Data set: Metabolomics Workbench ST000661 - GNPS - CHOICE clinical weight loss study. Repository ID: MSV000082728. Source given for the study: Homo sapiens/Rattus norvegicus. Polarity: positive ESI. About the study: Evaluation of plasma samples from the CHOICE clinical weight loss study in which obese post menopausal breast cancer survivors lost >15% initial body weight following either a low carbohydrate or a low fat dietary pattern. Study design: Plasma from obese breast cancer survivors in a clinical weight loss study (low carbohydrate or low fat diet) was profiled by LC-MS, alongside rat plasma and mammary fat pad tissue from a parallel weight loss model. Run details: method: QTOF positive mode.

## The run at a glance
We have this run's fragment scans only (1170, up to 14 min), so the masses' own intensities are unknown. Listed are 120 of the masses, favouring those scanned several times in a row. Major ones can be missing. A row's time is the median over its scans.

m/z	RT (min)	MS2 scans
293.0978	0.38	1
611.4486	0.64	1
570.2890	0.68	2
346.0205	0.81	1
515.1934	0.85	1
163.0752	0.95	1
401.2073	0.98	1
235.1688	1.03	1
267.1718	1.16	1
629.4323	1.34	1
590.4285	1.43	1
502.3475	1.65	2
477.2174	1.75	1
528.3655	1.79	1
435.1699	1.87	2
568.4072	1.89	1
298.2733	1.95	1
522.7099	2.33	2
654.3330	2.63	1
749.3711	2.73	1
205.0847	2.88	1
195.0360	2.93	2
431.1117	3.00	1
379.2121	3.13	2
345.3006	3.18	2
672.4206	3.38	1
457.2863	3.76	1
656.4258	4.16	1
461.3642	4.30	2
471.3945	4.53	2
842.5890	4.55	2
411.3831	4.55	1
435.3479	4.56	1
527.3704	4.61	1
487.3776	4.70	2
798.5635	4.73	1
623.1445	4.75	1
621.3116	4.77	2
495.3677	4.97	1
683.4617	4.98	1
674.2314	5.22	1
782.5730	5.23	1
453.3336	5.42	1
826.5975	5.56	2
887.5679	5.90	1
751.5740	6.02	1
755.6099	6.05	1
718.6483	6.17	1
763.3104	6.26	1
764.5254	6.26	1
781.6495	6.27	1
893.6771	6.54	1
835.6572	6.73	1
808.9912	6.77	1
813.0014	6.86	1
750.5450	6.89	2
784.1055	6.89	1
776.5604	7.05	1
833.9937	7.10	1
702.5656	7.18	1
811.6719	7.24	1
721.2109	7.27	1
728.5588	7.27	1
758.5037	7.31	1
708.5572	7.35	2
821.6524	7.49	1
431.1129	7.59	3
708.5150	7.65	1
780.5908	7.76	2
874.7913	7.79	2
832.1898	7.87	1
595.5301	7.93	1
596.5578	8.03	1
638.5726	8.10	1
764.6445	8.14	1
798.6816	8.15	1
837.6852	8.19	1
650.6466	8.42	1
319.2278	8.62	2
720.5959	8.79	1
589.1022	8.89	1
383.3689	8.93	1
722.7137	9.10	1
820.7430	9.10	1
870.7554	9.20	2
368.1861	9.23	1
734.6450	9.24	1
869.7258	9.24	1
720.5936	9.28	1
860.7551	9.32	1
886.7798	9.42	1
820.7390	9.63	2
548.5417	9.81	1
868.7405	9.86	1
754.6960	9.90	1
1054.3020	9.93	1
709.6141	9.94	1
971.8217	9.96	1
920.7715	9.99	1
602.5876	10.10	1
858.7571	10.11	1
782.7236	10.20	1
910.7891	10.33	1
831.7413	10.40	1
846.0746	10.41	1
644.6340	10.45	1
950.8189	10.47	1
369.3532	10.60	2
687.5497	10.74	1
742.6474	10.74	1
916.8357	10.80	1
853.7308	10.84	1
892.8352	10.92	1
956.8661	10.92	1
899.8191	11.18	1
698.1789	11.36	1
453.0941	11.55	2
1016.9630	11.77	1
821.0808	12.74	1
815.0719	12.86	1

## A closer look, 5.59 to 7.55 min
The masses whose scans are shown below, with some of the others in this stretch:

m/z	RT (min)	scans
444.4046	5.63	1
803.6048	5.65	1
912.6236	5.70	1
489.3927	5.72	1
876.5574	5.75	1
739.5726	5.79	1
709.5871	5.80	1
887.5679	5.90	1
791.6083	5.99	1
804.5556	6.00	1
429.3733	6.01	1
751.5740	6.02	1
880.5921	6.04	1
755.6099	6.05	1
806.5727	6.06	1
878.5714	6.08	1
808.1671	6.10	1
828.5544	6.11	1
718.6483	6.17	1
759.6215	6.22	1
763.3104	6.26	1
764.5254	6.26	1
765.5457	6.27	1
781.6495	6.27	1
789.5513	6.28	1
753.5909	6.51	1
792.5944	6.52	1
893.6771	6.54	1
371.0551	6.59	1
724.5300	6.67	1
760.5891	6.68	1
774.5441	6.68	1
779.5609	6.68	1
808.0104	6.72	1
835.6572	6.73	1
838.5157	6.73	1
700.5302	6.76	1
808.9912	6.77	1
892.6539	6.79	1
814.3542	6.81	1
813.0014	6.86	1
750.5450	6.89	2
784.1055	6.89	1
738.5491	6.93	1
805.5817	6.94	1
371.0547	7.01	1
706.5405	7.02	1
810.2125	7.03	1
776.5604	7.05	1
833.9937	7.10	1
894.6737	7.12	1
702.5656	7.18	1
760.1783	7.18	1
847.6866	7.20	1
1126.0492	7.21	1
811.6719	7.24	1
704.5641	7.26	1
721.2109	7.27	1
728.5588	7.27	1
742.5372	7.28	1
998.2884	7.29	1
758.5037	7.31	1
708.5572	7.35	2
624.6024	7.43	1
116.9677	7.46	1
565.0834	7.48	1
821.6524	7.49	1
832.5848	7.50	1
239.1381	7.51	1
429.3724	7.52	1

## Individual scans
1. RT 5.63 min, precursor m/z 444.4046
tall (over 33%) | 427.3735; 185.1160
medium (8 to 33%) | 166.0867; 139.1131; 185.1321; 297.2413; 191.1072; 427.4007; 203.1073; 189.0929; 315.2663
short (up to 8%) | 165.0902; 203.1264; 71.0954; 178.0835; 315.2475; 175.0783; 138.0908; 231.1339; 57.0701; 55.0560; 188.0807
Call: Ion formula probably C26H54NO4+. This ion alone may not settle the call.

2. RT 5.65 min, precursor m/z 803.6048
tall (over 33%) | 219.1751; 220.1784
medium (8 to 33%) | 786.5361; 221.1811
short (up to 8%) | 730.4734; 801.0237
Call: A weak lead: SM 42:7;O2, C47H83N2O6P, [M+H]+. This ion alone may not settle the call. (p = 0.65).
Peak assignments: 219.1751 C15H23O+

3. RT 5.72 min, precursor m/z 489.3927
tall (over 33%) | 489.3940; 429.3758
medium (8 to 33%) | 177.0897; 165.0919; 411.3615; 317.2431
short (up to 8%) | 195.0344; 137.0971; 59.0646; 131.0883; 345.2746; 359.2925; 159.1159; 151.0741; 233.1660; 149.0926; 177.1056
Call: Ion formula probably C31H53O4+. This scan alone may not settle the call. (p = 0.79).
Peak assignments: 489.3940 C31H53O4+ (precursor); 429.3758 C29H49O2+ (loss of C2H4O2); 411.3615 C29H47O+ (loss of C2H6O3); 165.0919 C10H13O2+; 137.0971 C9H13O+

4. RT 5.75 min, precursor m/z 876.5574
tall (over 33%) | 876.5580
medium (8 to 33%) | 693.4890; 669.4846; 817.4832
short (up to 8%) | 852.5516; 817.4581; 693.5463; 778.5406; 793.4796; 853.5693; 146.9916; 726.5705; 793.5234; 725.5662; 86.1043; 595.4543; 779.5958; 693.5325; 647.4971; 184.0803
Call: C50H80NNaO8P+; most likely C50H80NO8P as [M+Na]+. No structure assigned. (p = 0.75). Likely class: Glycerophospholipids. This scan alone may not settle the call.
Peak assignments: 876.5580 C50H80NNaO8P+ (precursor); 817.4832 C47H71NaO8P+ (loss of C3H9N); 793.5234 C48H74O7P+ (loss of C2H6NNaO)

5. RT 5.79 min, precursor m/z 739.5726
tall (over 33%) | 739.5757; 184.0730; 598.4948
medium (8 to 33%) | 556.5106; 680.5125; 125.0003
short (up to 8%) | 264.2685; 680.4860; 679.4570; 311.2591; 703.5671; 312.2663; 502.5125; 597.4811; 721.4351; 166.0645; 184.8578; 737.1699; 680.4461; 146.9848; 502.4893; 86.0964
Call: Composition C40H81N2NaO6P+; not identified further. This scan alone may not settle the call. (p = 0.91)

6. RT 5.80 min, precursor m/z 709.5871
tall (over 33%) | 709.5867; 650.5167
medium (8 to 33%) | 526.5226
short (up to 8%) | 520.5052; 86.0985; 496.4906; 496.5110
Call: Precursor loses C3H9N to 650.5167. Candidate ion formulas, none certain: C45H77N2O4+, score 0.09.

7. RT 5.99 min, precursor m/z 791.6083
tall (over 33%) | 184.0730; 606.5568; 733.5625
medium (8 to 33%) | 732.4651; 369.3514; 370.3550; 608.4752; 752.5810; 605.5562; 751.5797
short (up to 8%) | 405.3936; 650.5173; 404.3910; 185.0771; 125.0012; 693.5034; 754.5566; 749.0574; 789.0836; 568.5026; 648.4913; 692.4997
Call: Ion formula probably C46H84N2O6P+. (p = 0.67).
Peak assignments: 751.5797 C43H80N2O6P+ (loss of C3H4); 733.5625 C43H78N2O5P+ (loss of C3H6O); 606.5568 C35H77NO4P+; 404.3910 C27H50NO+; 184.0730 C5H15NO4P+; 125.0012 C2H6O4P+

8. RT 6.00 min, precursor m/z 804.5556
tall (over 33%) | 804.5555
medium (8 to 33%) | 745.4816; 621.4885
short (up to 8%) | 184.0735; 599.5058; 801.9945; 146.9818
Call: C44H80NNaO8P+; most likely C44H80NO8P as [M+Na]+. No structure assigned. (p = 0.74). Likely class: Glycerophospholipids.
Peak assignments: 804.5555 C44H80NNaO8P+ (precursor); 745.4816 C41H71NaO8P+ (loss of C3H9N); 146.9818 C2H5NaO4P+

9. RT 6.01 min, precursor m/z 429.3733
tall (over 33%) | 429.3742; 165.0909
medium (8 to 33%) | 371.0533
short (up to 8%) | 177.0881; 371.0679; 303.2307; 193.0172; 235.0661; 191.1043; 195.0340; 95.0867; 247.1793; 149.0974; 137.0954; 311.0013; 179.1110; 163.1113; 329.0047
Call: C29H49O2+; most likely C29H48O2 as [M+H]+. No structure assigned. (p = 0.78). Likely class: Prenol lipids.
Peak assignments: 429.3742 C29H49O2+ (precursor); 303.2307 C20H31O2+; 165.0909 C10H13O2+
Chance of each structure for C29H48O2 [M+H]+: Cc1c(C)c2c(c(C)c1O)CCC(C)(C=CCC(C)CCCC(C)CCCC(C)C)O2 0.25; C=C(C)C(CCC(C)CCCC(C)C)CCC1(C)CCc2c(C)c(O)c(C)c(C)c2O1 0.03; not listed 0.72

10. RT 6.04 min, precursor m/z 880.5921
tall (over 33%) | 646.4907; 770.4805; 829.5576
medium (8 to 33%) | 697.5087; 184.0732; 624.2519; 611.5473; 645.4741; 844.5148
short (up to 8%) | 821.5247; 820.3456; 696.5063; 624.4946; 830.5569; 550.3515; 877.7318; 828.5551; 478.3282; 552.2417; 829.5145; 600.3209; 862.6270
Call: Composition C45H87NO13P+; not identified further. (p = 0.91). Likely class: Glycerophospholipids. This scan alone may not settle the call.
Peak assignments: 830.5569 C44H81NO11P+; 821.5247 C42H78O13P+ (loss of C3H9N); 770.4805 C37H73NO13P+; 696.5063 C39H70NO9+; 646.4907 C35H68NO9+; 645.4741 C32H70O10P+; 624.4946 C33H71NO7P+; 550.3515 C27H53NO8P+; 184.0732 C5H15NO4P+

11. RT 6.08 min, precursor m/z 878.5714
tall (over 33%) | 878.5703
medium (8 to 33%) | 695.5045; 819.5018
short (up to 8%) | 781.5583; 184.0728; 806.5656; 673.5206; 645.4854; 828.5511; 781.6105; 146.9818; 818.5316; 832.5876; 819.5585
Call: Ion formula probably C50H82NNaO8P+. (p = 0.65).
Peak assignments: 878.5703 C50H82NNaO8P+ (precursor); 819.5018 C47H73NaO8P+ (loss of C3H9N)

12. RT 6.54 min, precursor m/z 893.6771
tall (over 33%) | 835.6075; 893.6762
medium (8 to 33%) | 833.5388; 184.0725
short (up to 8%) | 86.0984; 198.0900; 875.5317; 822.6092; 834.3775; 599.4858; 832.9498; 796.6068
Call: C51H94N2O8P+; most likely C51H90NO8P as [M+NH4]+. No structure assigned. (p = 0.71).
Peak assignments: 893.6762 C51H94N2O8P+ (precursor); 198.0900 C6H17NO4P+; 184.0725 C5H15NO4P+

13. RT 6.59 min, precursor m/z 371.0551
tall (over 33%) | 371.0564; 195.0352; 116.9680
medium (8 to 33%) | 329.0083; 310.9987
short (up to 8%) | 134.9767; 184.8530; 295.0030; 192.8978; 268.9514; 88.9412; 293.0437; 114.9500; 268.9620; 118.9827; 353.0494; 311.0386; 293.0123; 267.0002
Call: Reads as metal adduct ion. (p = 0.78)

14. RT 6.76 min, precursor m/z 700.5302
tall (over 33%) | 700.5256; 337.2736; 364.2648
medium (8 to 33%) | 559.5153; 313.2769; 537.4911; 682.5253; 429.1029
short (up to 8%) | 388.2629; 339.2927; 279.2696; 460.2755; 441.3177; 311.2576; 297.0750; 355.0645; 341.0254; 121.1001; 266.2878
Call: A weak lead: PE O-34:3, C39H74NO7P, [M+H]+. (p = 0.55).
Peak assignments: 700.5256 C39H75NO7P+ (precursor); 537.4911 C34H65O4+; 441.3177 C25H46O4P+; 388.2629 C20H39NO4P+; 337.2736 C21H37O3+; 311.2576 C19H35O3+; 279.2696 C19H35O+

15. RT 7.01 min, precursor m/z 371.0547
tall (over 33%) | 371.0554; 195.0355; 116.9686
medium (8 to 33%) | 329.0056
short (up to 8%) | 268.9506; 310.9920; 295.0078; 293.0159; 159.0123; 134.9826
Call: Reads as metal adduct ion. (p = 0.78)

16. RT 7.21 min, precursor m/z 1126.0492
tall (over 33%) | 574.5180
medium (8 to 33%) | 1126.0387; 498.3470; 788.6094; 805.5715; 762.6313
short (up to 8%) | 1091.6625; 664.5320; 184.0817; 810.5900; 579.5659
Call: Ion formula probably C70H138N2NaO6+. This ion alone may not settle the call.

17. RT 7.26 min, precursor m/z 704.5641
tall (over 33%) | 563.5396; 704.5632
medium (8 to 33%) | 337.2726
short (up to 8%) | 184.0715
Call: Ion formula probably C39H79NO7P+. (p = 0.73). Likely class: Glycerophospholipids.
Peak assignments: 704.5632 C39H79NO7P+ (precursor); 563.5396 C37H71O3+; 337.2726 C21H37O3+

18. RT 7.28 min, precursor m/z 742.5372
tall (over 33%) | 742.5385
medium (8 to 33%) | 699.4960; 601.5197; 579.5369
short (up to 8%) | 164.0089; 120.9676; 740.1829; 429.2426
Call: A weak lead: PE 34:0, C39H78NO8P, [M+Na]+. (p = 0.66).
Peak assignments: 742.5385 C39H78NNaO8P+ (precursor); 699.4960 C37H73NaO8P+ (loss of C2H5N); 601.5197 C37H70NaO4+; 164.0089 C2H8NNaO4P+; 120.9676 C2H2O4P+

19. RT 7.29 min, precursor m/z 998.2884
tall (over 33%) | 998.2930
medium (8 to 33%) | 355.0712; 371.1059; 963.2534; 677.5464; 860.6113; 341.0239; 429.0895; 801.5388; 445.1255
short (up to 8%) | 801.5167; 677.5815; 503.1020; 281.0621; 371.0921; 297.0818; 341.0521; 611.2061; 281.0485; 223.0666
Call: Reads as siloxane background ion. (p = 0.95)

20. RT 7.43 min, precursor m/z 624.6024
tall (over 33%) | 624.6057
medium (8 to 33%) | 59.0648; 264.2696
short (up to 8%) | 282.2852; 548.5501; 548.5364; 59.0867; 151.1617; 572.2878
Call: Reads as inorganic or metal-containing ion. This scan alone may not settle the call. (p = 0.78)

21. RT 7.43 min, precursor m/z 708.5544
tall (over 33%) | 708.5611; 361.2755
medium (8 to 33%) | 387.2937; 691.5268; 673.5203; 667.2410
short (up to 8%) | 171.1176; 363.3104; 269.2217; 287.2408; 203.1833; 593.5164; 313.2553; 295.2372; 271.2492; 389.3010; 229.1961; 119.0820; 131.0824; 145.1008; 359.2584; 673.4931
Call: Ion formula probably C45H74NO5+. This scan alone may not settle the call. (p = 0.75).
Peak assignments: 708.5611 C45H74NO5+ (precursor); 691.5268 C45H71O5+ (loss of NH3); 673.5203 C45H69O4+ (loss of H2O + NH3); 593.5164 C37H69O5+; 363.3104 C20H43O5+; 361.2755 C23H37O3+; 313.2553 C22H33O+; 229.1961 C17H25+; 171.1176 C13H15+; 145.1008 C11H13+

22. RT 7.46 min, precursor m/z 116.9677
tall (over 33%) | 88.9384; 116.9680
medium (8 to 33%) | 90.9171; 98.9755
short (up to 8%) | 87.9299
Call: Reads as inorganic or metal-containing ion. (p = 0.80)

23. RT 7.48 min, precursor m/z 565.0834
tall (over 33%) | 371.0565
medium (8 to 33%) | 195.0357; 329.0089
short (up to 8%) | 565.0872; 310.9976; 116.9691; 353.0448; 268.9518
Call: Candidate ion formulas, none certain: C16H27N2O16P2+, score 0.23.

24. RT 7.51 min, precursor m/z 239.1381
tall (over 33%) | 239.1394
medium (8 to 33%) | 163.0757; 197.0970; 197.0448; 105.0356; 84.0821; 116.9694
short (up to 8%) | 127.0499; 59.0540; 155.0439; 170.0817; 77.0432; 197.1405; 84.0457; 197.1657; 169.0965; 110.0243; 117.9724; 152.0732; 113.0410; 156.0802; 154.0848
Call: Fragments with one fitting formula: 110.0243 C5H4NO2+, 84.0821 C5H10N+, 84.0457 C4H6NO+.

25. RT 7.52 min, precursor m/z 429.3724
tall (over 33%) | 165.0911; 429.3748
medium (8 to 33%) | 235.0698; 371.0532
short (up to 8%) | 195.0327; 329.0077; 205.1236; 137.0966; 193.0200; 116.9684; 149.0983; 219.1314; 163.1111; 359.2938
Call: C29H49O2+; most likely C29H48O2 as [M+H]+. No structure assigned. (p = 0.79).
Peak assignments: 429.3748 C29H49O2+ (precursor); 205.1236 C13H17O2+; 165.0911 C10H13O2+; 137.0966 C9H13O+
Chance of each structure for C29H48O2 [M+H]+: Cc1c(C)c2c(c(C)c1O)CCC(C)(C=CCC(C)CCCC(C)CCCC(C)C)O2 0.25; C=C(C)C(CCC(C)CCCC(C)C)CCC1(C)CCc2c(C)c(O)c(C)c(C)c2O1 0.03; not listed 0.72

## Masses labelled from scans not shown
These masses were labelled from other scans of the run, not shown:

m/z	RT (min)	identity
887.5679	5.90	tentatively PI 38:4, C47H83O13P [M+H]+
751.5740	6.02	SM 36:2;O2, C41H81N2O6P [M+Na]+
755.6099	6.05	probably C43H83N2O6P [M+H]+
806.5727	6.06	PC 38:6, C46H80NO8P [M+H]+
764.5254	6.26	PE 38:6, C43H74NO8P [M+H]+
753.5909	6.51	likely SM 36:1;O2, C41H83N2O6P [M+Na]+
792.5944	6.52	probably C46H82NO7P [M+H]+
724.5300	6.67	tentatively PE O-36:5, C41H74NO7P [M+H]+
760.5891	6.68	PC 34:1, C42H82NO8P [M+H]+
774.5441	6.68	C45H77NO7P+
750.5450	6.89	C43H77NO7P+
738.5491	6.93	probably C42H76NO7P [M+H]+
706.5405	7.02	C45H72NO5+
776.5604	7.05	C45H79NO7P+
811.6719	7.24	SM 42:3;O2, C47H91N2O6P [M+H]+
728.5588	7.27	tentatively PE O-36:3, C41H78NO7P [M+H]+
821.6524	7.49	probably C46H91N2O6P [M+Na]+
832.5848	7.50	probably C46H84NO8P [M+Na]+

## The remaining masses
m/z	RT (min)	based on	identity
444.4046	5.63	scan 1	tentatively C26H54NO4+
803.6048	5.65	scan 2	tentatively SM 42:7;O2, C47H83N2O6P [M+H]+
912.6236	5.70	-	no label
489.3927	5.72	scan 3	tentatively C31H53O4+
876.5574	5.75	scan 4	probably C50H80NO8P [M+Na]+
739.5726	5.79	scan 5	probably C40H81N2NaO6P+
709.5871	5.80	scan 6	no label
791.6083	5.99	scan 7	tentatively C46H84N2O6P+
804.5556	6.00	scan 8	probably C44H80NO8P [M+Na]+
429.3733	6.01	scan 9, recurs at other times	probably C29H48O2 [M+H]+ (perhaps background, or a peak's tail)
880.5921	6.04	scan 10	probably C45H87NO13P+
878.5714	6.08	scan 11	tentatively C50H82NNaO8P+
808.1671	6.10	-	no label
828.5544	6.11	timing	probably [M+Na]+ of the molecule that gives 806.5727 (PC 38:6)
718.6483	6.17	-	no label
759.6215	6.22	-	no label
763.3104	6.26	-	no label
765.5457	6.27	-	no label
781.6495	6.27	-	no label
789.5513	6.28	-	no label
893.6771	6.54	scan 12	probably C51H90NO8P [M+NH4]+
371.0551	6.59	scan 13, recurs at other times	probably a metal adduct ion (perhaps background, or a peak's tail)
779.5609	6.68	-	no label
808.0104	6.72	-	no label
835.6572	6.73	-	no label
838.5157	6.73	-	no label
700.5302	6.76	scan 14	tentatively PE O-34:3, C39H74NO7P [M+H]+
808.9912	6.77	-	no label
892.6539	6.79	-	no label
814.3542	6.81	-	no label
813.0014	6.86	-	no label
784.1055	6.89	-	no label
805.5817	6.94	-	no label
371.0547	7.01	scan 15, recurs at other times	probably a metal adduct ion (perhaps background, or a peak's tail)
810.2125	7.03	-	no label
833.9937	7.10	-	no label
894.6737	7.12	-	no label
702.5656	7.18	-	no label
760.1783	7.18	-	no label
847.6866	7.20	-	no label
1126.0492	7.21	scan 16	tentatively C70H138N2NaO6+
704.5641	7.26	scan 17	tentatively C39H79NO7P+
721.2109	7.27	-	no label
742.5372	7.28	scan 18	tentatively PE 34:0, C39H78NO8P [M+Na]+
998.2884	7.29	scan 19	probably a siloxane background ion
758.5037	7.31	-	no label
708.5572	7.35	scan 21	tentatively C45H74NO5+
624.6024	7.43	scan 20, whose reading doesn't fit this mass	no label
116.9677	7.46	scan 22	probably an inorganic or metal-containing ion
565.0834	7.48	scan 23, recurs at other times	no label (perhaps background, or a peak's tail)
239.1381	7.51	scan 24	no label
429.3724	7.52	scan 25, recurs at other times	probably C29H48O2 [M+H]+ (perhaps background, or a peak's tail)

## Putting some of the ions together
- At 6.06 min, 2 masses probably come from one molecule, PC 38:6 (C46H80NO8P): 806.5727 [M+H]+ and 828.5544 [M+Na]+.